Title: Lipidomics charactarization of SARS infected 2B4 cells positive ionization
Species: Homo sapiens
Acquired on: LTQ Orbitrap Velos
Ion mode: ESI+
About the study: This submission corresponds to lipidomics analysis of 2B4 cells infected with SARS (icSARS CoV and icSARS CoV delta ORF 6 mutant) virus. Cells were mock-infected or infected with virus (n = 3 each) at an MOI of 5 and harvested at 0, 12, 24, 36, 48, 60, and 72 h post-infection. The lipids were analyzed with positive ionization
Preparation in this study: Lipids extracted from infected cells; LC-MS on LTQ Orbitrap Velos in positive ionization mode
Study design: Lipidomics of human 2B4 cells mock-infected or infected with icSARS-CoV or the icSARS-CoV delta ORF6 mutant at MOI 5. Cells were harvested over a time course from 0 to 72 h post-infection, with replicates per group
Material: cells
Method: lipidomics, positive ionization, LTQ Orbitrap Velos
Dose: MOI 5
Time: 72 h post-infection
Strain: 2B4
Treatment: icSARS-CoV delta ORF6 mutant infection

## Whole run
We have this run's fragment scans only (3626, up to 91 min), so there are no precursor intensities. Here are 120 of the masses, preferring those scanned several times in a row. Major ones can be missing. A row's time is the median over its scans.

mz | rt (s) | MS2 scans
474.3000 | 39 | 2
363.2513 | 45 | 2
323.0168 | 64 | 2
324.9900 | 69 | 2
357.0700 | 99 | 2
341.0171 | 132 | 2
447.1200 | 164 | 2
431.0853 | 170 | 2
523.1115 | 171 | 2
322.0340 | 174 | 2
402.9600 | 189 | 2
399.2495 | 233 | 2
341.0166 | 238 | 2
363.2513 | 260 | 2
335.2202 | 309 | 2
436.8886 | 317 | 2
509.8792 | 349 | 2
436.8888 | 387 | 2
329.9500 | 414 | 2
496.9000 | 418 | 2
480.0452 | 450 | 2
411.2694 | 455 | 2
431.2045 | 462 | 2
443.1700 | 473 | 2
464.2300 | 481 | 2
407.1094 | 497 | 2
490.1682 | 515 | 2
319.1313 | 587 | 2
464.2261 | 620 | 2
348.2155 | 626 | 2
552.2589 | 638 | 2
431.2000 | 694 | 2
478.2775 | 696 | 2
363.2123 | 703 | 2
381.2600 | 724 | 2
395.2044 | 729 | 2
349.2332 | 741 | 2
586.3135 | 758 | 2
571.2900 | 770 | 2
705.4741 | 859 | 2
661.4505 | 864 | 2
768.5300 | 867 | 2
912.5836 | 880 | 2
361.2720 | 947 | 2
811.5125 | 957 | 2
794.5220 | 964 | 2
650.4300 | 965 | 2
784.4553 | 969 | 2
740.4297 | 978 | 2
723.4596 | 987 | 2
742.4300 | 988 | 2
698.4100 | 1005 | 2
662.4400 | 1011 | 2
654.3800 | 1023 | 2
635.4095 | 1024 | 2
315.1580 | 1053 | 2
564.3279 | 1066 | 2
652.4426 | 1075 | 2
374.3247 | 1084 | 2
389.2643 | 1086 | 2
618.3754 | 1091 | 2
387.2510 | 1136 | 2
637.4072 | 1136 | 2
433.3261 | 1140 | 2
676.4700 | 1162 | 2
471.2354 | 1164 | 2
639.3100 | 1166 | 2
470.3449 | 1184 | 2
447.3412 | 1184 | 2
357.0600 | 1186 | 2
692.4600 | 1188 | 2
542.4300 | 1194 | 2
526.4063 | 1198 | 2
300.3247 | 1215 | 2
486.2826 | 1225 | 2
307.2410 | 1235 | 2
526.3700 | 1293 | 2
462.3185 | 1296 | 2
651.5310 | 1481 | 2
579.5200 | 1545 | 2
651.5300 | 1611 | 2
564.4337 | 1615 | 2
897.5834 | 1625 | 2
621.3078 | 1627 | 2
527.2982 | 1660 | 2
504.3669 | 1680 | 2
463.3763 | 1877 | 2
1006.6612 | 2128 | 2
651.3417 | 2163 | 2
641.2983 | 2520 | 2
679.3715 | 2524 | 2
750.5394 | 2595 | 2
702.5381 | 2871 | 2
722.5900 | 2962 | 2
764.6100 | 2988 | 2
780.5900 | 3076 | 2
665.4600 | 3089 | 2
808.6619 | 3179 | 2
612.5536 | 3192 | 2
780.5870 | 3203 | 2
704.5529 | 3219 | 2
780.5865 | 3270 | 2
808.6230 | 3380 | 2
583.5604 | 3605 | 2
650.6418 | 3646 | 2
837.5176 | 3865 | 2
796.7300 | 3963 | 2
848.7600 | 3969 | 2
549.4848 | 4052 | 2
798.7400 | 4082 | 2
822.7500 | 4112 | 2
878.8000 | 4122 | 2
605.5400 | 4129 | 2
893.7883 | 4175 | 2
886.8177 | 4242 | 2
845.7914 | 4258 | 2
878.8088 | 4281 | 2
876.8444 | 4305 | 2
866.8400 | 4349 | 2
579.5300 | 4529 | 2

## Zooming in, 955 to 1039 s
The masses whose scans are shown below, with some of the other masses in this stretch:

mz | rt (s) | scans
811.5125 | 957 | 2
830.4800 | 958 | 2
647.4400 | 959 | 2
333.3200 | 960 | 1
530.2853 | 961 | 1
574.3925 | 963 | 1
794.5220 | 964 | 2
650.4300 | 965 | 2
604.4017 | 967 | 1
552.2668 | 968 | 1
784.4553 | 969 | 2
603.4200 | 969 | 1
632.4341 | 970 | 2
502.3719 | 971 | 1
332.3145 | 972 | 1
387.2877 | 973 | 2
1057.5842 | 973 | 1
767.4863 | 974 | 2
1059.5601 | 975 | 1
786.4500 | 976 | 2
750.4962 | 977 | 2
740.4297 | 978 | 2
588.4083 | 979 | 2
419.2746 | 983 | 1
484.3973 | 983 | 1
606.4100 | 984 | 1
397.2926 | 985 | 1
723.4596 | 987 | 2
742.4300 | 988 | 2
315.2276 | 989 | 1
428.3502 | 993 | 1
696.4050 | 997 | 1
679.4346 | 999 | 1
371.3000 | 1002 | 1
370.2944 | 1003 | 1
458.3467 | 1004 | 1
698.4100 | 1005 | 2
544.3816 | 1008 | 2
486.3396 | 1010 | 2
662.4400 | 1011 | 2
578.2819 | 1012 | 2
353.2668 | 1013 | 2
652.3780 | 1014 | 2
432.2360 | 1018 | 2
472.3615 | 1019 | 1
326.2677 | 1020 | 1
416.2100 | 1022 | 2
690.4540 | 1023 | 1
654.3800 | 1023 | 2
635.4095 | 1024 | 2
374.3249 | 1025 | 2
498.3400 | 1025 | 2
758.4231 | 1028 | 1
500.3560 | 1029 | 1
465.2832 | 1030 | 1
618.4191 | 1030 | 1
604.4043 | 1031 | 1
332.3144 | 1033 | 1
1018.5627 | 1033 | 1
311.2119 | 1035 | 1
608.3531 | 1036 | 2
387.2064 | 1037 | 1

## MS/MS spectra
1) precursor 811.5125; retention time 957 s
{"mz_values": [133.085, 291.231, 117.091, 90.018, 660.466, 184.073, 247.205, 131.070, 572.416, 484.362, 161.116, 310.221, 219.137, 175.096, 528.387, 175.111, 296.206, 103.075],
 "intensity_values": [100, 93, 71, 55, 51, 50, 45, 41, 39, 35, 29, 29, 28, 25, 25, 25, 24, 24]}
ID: Low-mass fragments fit 161.116 C8H17O3+, 133.085 C6H13O3+, 131.070 C6H11O3+, 117.091 C6H13O2+, 103.075 C5H11O2+.

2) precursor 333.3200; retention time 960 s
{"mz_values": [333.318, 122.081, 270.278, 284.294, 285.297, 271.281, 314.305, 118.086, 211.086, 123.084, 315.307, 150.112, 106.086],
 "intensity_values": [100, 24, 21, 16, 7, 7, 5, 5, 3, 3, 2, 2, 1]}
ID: Low-mass fragments fit 122.081 C4H12NO3+, 118.086 C5H12NO2+, 106.086 C4H12NO2+.

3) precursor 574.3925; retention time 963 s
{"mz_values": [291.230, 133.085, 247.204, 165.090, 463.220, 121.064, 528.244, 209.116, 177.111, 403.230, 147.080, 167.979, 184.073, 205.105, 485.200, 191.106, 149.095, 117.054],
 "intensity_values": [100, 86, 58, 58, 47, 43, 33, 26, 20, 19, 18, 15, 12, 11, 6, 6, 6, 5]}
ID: Tentatively CCCCCCCCCc1ccc(OCCOCCOCCOCCOCCOCCOCCC(=O)O)cc1 (C30H52O9, [M+NH4]+). (p = 0.56).
Candidates for C30H52O9 [M+NH4]+, with the chance of each: CCCCCCCCCc1ccc(OCCOCCOCCOCCOCCOCCOCCC(=O)O)cc1 (0.56); CCCCCCCCCc1ccc(OCCOCCOCCOCCOCCOCCOCC(=O)OC)cc1 (0.04); something else (0.40)
Peak assignments: 117.054 C5H9O3+; 121.064 C8H9O+; 133.085 C6H13O3+; 147.080 C10H11O+; 149.095 C10H13O+; 165.090 C10H13O2+; 177.111 C8H17O4+; 191.106 C12H15O2+; 205.105 C9H17O5+; 209.116 C12H17O3+; 247.204 C17H27O+; 291.230 C19H31O2+; 403.230 C20H35O8+

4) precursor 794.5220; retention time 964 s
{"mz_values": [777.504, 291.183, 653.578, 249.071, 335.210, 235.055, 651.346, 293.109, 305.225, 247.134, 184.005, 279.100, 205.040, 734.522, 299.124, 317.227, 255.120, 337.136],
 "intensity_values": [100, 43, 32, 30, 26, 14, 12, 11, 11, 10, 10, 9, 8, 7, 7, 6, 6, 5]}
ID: The ion is C40H76NO14+. This scan alone may not settle the call.

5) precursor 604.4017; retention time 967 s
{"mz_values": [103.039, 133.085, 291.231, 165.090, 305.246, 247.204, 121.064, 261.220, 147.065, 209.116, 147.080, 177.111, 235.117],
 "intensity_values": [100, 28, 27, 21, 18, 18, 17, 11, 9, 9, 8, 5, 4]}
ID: Likely formula C31H54O10 ([M+NH4]+, ion C31H58NO10+). (p = 0.90).
Candidates for C31H54O10 [M+NH4]+, with the chance of each: CCCCCCCCCc1ccc(OCCOCCOCCOCCOCCOCCOCCOCC(=O)O)cc1 (0.52); CCC(C)CCC(CC)c1ccc(OCCOCCOCCOCCOCCOCCOCCOCC(=O)O)cc1 (0.06); something else (0.42)
Peak assignments: 103.039 C4H7O3+; 121.064 C8H9O+; 133.085 C6H13O3+; 147.065 C6H11O4+; 147.080 C10H11O+; 165.090 C10H13O2+; 177.111 C8H17O4+; 209.116 C12H17O3+; 247.204 C17H27O+; 261.220 C18H29O+; 291.231 C19H31O2+; 305.246 C20H33O2+

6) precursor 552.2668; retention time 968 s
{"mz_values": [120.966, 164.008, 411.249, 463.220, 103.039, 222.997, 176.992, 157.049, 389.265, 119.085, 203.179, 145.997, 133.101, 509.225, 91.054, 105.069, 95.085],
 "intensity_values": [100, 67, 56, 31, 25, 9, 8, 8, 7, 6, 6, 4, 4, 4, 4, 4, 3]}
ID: Likely formula C26H44NO8P ([M+Na]+, ion C26H44NNaO8P+). (p = 0.96).
Candidates for C26H44NO8P [M+Na]+, with the chance of each: CCCCCC=CCC=CCC=CCC=CCCCC(=O)OC(COC=O)COP(=O)(O)OCCN (in silico) (0.14); CCCCCC=CCC=CCC=CCC=CCCCC(=O)OCC(COP(=O)(O)OCCN)OC=O (in silico) (0.06); something else (0.80)
Peak assignments: 103.039 C4H7O3+; 119.085 C9H11+; 133.101 C10H13+; 145.997 C2H6NNaO3P+; 157.049 C7H9O4+; 164.008 C2H8NNaO4P+; 176.992 C3H7NaO5P+; 203.179 C15H23+; 222.997 C4H9NaO7P+; 389.265 C22H38NaO4+; 411.249 C24H36NaO4+; 463.220 C23H37NaO6P+ (loss of C3H7NO2); 509.225 C24H39NaO8P+ (loss of C2H5N)

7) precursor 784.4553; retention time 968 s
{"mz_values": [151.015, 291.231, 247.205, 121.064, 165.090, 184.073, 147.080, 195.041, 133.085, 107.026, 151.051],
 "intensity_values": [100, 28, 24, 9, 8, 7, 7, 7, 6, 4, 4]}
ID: Low-mass fragments fit 165.090 C10H13O2+, 133.085 C6H13O3+, 121.064 C8H9O+.

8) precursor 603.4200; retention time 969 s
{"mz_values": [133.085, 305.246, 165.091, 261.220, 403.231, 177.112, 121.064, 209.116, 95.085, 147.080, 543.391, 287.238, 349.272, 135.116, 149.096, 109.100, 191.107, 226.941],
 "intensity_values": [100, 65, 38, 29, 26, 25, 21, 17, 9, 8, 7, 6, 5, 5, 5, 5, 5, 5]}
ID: Low-mass fragments fit 165.091 C10H13O2+, 135.116 C10H15+, 133.085 C6H13O3+, 121.064 C8H9O+, 95.085 C7H11+.

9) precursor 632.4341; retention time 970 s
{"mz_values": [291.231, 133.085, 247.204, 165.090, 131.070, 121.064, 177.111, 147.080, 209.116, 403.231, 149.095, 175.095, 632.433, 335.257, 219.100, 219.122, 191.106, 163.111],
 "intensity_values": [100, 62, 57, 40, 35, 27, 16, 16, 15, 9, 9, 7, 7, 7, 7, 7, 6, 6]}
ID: Likely formula C33H58O10 ([M+NH4]+, ion C33H62NO10+). (p = 0.86).
Candidates for C33H58O10 [M+NH4]+, with the chance of each: CCCCCCCCCc1ccc(OCCOCCOCCOCCOCCOCCOCCOCCC(=O)OC)cc1 (0.48); CCCCCCCCCc1ccc(OCCOCCOCCOCCOCCOCCOCCOCCOCC=O)cc1 (0.07); CCCCCCCCCc1ccc(OCCOCCOCCOCCOCCOCCOCCOCCOC(C)=O)cc1 (0.04); something else (0.41)
Peak assignments: 121.064 C8H9O+; 131.070 C6H11O3+; 133.085 C6H13O3+; 147.080 C10H11O+; 149.095 C10H13O+; 163.111 C11H15O+; 165.090 C10H13O2+; 175.095 C8H15O4+; 177.111 C8H17O4+; 191.106 C12H15O2+; 209.116 C12H17O3+; 219.100 C13H15O3+; 219.122 C10H19O5+; 247.204 C17H27O+; 291.231 C19H31O2+; 335.257 C21H35O3+; 403.231 C20H35O8+; 632.433 C33H62NO10+ precursor

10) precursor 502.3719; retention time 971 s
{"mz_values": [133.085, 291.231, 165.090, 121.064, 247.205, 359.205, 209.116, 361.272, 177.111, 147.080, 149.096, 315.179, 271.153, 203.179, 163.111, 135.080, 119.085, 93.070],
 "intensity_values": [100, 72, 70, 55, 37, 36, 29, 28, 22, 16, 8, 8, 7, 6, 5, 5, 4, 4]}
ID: Tentatively CCCCCCCCCc1ccc(OCCOCCOCCOCCOCCOCCO)cc1 or a related isomer (C27H48O7, [M+NH4]+). (p = 0.51).
Candidates for C27H48O7 [M+NH4]+, with the chance of each: CCCCCCCCCc1ccc(OCCOCCOCCOCCOCCOCCO)cc1 (0.37); CCCCCCC(C)(C)c1ccc(OCCOCCOCCOCCOCCOCCO)cc1 (0.29); CCC(C)CCC(CC)c1ccc(OCCOCCOCCOCCOCCOCCO)cc1 (0.04); something else (0.30)
Peak assignments: 93.070 C7H9+; 119.085 C9H11+; 121.064 C8H9O+; 135.080 C9H11O+; 147.080 C10H11O+; 149.096 C10H13O+; 163.111 C11H15O+; 165.090 C10H13O2+; 203.179 C15H23+; 209.116 C12H17O3+; 247.205 C17H27O+; 271.153 C14H23O5+; 315.179 C16H27O6+; 359.205 C18H31O7+

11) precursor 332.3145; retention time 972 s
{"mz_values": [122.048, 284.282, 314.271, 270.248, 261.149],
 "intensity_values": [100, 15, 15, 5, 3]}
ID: The ion is C19H42NO3+. This scan alone may not settle the call. Much of the strong signal is not assigned to this ion.

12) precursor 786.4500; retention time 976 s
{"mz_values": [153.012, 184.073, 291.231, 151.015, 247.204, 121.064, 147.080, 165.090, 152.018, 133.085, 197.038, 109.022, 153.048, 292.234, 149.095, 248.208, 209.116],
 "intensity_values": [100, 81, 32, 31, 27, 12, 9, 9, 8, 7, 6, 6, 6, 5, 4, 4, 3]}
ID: Low-mass fragments fit 133.085 C6H13O3+, 121.064 C8H9O+.

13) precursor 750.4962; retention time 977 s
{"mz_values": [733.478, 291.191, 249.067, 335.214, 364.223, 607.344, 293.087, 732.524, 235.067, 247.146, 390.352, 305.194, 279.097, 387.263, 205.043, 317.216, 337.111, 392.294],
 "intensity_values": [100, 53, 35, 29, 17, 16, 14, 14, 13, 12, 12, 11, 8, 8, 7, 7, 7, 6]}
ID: The ion is C38H72NO13+. This scan alone may not settle the call.

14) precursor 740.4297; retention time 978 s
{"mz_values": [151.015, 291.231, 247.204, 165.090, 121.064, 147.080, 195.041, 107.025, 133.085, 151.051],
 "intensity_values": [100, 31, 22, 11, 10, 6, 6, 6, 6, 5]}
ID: Low-mass fragments fit 133.085 C6H13O3+, 121.064 C8H9O+. Ranked ion formulas (unconfirmed): C35H67NO13P+, score 0.27; C40H63NNaO10+, score 0.08.

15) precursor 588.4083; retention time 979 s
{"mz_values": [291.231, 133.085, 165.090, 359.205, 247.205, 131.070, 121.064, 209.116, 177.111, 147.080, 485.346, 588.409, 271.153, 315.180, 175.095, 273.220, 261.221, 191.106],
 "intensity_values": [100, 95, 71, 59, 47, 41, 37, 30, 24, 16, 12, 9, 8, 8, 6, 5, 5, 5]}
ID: Likely formula C31H54O9 ([M+NH4]+, ion C31H58NO9+). (p = 0.78).
Candidates for C31H54O9 [M+NH4]+, with the chance of each: CCCCCCCCCc1ccc(OCCOCCOCCOCCOCCOCCOCCC(=O)OC)cc1 (0.48); CCCCCCCCCc1ccc(OCCOCCOCCOCCOCCOCCOCCCC(=O)O)cc1 (0.15); something else (0.37)
Peak assignments: 121.064 C8H9O+; 131.070 C6H11O3+; 147.080 C10H11O+; 165.090 C10H13O2+; 175.095 C8H15O4+; 191.106 C12H15O2+; 209.116 C12H17O3+; 247.205 C17H27O+; 261.221 C18H29O+; 271.153 C14H23O5+; 273.220 C19H29O+; 291.231 C19H31O2+; 315.180 C16H27O6+; 359.205 C18H31O7+; 485.346 C27H49O7+; 588.409 C31H58NO9+ precursor

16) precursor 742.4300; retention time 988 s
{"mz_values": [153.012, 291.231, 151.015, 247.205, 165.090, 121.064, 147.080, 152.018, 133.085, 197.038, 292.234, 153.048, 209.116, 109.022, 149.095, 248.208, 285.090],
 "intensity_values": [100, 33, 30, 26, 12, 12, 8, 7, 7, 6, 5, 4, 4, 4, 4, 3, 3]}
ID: Low-mass fragments fit 133.085 C6H13O3+, 121.064 C8H9O+.

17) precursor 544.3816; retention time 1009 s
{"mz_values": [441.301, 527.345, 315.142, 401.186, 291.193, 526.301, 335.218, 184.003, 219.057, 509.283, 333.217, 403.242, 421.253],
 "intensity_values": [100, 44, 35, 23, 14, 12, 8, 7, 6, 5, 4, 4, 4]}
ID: Best ion formula, uncertain: C29H54NO8+. This scan alone may not settle the call.

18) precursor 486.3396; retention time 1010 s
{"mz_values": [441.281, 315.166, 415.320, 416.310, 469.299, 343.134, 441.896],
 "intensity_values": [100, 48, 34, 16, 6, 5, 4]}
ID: Best ion formula, uncertain: C26H48NO7+. This scan alone may not settle the call.

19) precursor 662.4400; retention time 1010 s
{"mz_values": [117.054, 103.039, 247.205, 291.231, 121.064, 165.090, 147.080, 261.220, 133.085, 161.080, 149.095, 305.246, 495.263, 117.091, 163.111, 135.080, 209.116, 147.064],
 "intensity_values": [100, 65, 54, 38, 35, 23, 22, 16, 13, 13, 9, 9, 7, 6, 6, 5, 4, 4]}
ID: Low-mass fragments fit 163.111 C11H15O+, 161.080 C7H13O4+, 149.095 C10H13O+, 135.080 C9H11O+, 133.085 C6H13O3+, 121.064 C8H9O+, 117.091 C6H13O2+, 117.054 C5H9O3+, 103.039 C4H7O3+. Ranked ion formulas (unconfirmed): C41H60NO6+, score 0.08.

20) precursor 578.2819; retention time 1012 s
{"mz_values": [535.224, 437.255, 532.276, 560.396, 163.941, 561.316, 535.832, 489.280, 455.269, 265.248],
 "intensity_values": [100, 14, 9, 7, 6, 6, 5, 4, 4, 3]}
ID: The ion is C28H46NNaO8P+. This scan alone may not settle the call. Much of the strong signal is not assigned to this ion.

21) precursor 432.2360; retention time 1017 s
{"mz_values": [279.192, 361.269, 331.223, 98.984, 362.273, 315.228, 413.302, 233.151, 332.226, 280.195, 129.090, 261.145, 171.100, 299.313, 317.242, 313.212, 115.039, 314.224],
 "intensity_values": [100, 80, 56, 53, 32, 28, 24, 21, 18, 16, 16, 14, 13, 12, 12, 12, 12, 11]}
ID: Best ion formula, uncertain: C24H34NO6+. This scan alone may not settle the call. Much of the strong signal is not assigned to this ion.

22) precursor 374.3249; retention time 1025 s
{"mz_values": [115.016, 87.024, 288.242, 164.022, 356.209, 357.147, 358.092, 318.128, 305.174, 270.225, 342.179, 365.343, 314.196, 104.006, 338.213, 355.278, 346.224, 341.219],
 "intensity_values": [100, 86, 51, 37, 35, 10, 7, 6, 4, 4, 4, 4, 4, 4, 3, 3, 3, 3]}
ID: Best ion formula, uncertain: C21H44NO4+. This scan alone may not settle the call. Much of the strong signal is not assigned to this ion.

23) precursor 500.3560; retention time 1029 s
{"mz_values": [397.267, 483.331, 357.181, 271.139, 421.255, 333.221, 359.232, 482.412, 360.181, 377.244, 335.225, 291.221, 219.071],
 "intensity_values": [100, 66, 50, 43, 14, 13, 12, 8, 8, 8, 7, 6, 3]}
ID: The ion is C27H50NO7+. This scan alone may not settle the call.

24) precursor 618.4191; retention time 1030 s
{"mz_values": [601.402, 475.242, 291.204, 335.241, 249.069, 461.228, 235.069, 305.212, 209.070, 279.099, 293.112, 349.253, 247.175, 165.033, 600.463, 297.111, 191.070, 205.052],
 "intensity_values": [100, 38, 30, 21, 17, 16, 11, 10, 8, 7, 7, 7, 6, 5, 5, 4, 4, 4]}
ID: Best ion formula, uncertain: C32H60NO10+. This scan alone may not settle the call.

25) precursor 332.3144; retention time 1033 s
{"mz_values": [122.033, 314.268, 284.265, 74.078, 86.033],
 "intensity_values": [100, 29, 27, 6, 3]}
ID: The ion is C19H42NO3+. This scan alone may not settle the call. Much of the strong signal is not assigned to this ion.

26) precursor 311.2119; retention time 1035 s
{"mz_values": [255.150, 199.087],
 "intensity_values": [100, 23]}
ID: Likely formula C18H31O2P ([M+H]+, ion C18H32O2P+). (p = 0.79).
Candidates for C18H31O2P [M+H]+, with the chance of each: CC(C)(C)c1cc(C(C)(C)C)c(OPO)c(C(C)(C)C)c1 (in silico) (0.15); something else (0.85)
Peak assignments: 199.087 C10H16O2P+; 255.150 C14H24O2P+ (loss of C4H8)

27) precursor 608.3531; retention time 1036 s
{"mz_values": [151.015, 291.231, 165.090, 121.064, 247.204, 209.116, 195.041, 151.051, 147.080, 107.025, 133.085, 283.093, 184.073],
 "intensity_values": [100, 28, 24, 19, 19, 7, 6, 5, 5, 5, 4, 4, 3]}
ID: Ranked ion formulas (unconfirmed): C29H55NO10P+, score 0.70; C31H55KNO8+, score 0.09. If right, neutral C29H54NO10P, [M+H]+. If C29H55NO10P+: fragments: 291.231 C19H31O2+, 247.204 C17H27O+, 209.116 C12H17O3+, 195.041 C6H12O5P+, 165.090 C10H13O2+, 151.051 C5H12O3P+, 151.015 C4H8O4P+, 147.080 C10H11O+, 121.064 C8H9O+.

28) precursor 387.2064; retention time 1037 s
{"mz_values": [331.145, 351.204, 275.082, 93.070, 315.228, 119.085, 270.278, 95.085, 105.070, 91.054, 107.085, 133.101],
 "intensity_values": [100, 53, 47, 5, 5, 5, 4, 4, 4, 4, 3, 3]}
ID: Likely formula C24H31ClO2 ([M+H]+, ion C24H32ClO2+). (p = 0.74).
Candidates for C24H31ClO2 [M+H]+, with the chance of each: CC(C)(C)C1=CC(=C2C=C(C(C)(C)C)C(=O)C(C(C)(C)C)=C2)C=C(Cl)C1=O (0.45); something else (0.55)
Peak assignments: 93.070 C7H9+; 119.085 C9H11+; 275.082 C16H16ClO2+; 331.145 C20H24ClO2+ (loss of C4H8)

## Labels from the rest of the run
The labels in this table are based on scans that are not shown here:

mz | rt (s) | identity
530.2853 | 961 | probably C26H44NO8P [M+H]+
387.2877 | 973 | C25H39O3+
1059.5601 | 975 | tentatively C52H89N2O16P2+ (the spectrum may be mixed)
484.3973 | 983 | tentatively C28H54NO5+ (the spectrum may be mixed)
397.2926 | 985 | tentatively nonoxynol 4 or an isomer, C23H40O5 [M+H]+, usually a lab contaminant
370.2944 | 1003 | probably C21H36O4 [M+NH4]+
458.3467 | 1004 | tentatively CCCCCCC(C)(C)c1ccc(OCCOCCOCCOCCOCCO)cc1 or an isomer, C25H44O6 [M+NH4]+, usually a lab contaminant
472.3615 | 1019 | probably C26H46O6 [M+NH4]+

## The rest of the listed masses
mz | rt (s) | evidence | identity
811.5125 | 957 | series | probably a PEG-type polymer or detergent, in a series 44.026 Da apart in neutral mass
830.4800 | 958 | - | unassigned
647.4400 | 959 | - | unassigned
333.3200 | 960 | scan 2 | unassigned
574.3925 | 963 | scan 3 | tentatively CCCCCCCCCc1ccc(OCCOCCOCCOCCOCCOCCOCCC(=O)O)cc1, C30H52O9 [M+NH4]+, usually a lab contaminant
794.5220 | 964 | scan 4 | probably C40H76NO14+
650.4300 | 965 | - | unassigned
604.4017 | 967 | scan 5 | probably C31H54O10 [M+NH4]+
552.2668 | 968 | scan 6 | probably C26H44NO8P [M+Na]+
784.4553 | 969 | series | probably a PEG-type polymer or detergent, in a series 44.026 Da apart in neutral mass
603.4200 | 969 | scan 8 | unassigned
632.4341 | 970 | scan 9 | probably C33H58O10 [M+NH4]+
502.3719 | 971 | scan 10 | tentatively CCCCCCCCCc1ccc(OCCOCCOCCOCCOCCOCCO)cc1 or an isomer, C27H48O7 [M+NH4]+, usually a lab contaminant
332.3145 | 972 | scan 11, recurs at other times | probably C19H42NO3+ (the spectrum may be mixed) (perhaps background, or a peak's tail)
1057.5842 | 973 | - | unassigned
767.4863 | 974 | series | probably a PEG-type polymer or detergent, in a series 44.026 Da apart in neutral mass
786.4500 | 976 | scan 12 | unassigned
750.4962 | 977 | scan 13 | probably C38H72NO13+
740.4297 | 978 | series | probably a PEG-type polymer or detergent, in a series 44.026 Da apart in neutral mass
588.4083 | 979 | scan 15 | probably C31H54O9 [M+NH4]+
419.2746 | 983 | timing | probably [M+Na]+ of the molecule that gives 397.2926 (tentatively nonoxynol 4 or an isomer), usually a lab contaminant
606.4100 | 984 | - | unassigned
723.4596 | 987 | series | probably a PEG-type polymer or detergent, in a series 44.026 Da apart in neutral mass
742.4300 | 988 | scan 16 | unassigned
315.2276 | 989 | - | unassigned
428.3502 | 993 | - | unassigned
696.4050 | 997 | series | probably a PEG-type polymer or detergent, in a series 44.026 Da apart in neutral mass
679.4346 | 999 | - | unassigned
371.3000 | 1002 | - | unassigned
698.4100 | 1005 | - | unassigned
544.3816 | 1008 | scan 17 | tentatively C29H54NO8+
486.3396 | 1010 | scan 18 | tentatively C26H48NO7+
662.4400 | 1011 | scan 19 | unassigned
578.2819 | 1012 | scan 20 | probably C28H46NNaO8P+ (the spectrum may be mixed)
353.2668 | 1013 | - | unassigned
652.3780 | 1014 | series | probably a PEG-type polymer or detergent, in a series 44.026 Da apart in neutral mass
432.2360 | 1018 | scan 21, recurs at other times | tentatively C24H34NO6+ (the spectrum may be mixed) (perhaps background, or a peak's tail)
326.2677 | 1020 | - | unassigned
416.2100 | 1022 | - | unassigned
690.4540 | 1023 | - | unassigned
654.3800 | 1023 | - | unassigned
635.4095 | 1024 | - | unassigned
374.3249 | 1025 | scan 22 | tentatively C21H44NO4+ (the spectrum may be mixed)
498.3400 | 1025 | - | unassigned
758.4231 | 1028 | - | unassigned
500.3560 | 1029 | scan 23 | probably C27H50NO7+
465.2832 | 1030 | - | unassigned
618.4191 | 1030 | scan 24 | tentatively C32H60NO10+
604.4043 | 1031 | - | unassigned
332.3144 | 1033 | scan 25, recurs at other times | probably C19H42NO3+ (the spectrum may be mixed) (perhaps background, or a peak's tail)
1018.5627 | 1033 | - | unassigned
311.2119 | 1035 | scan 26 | probably C18H31O2P [M+H]+
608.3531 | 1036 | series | probably a PEG-type polymer or detergent, in a series 44.026 Da apart in neutral mass
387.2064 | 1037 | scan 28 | probably C24H31ClO2 [M+H]+

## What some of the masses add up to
- At 985 s, 2 masses probably come from one molecule, tentatively nonoxynol 4 or an isomer (C23H40O5), usually a lab contaminant: 397.2926 [M+H]+ and 419.2746 [M+Na]+.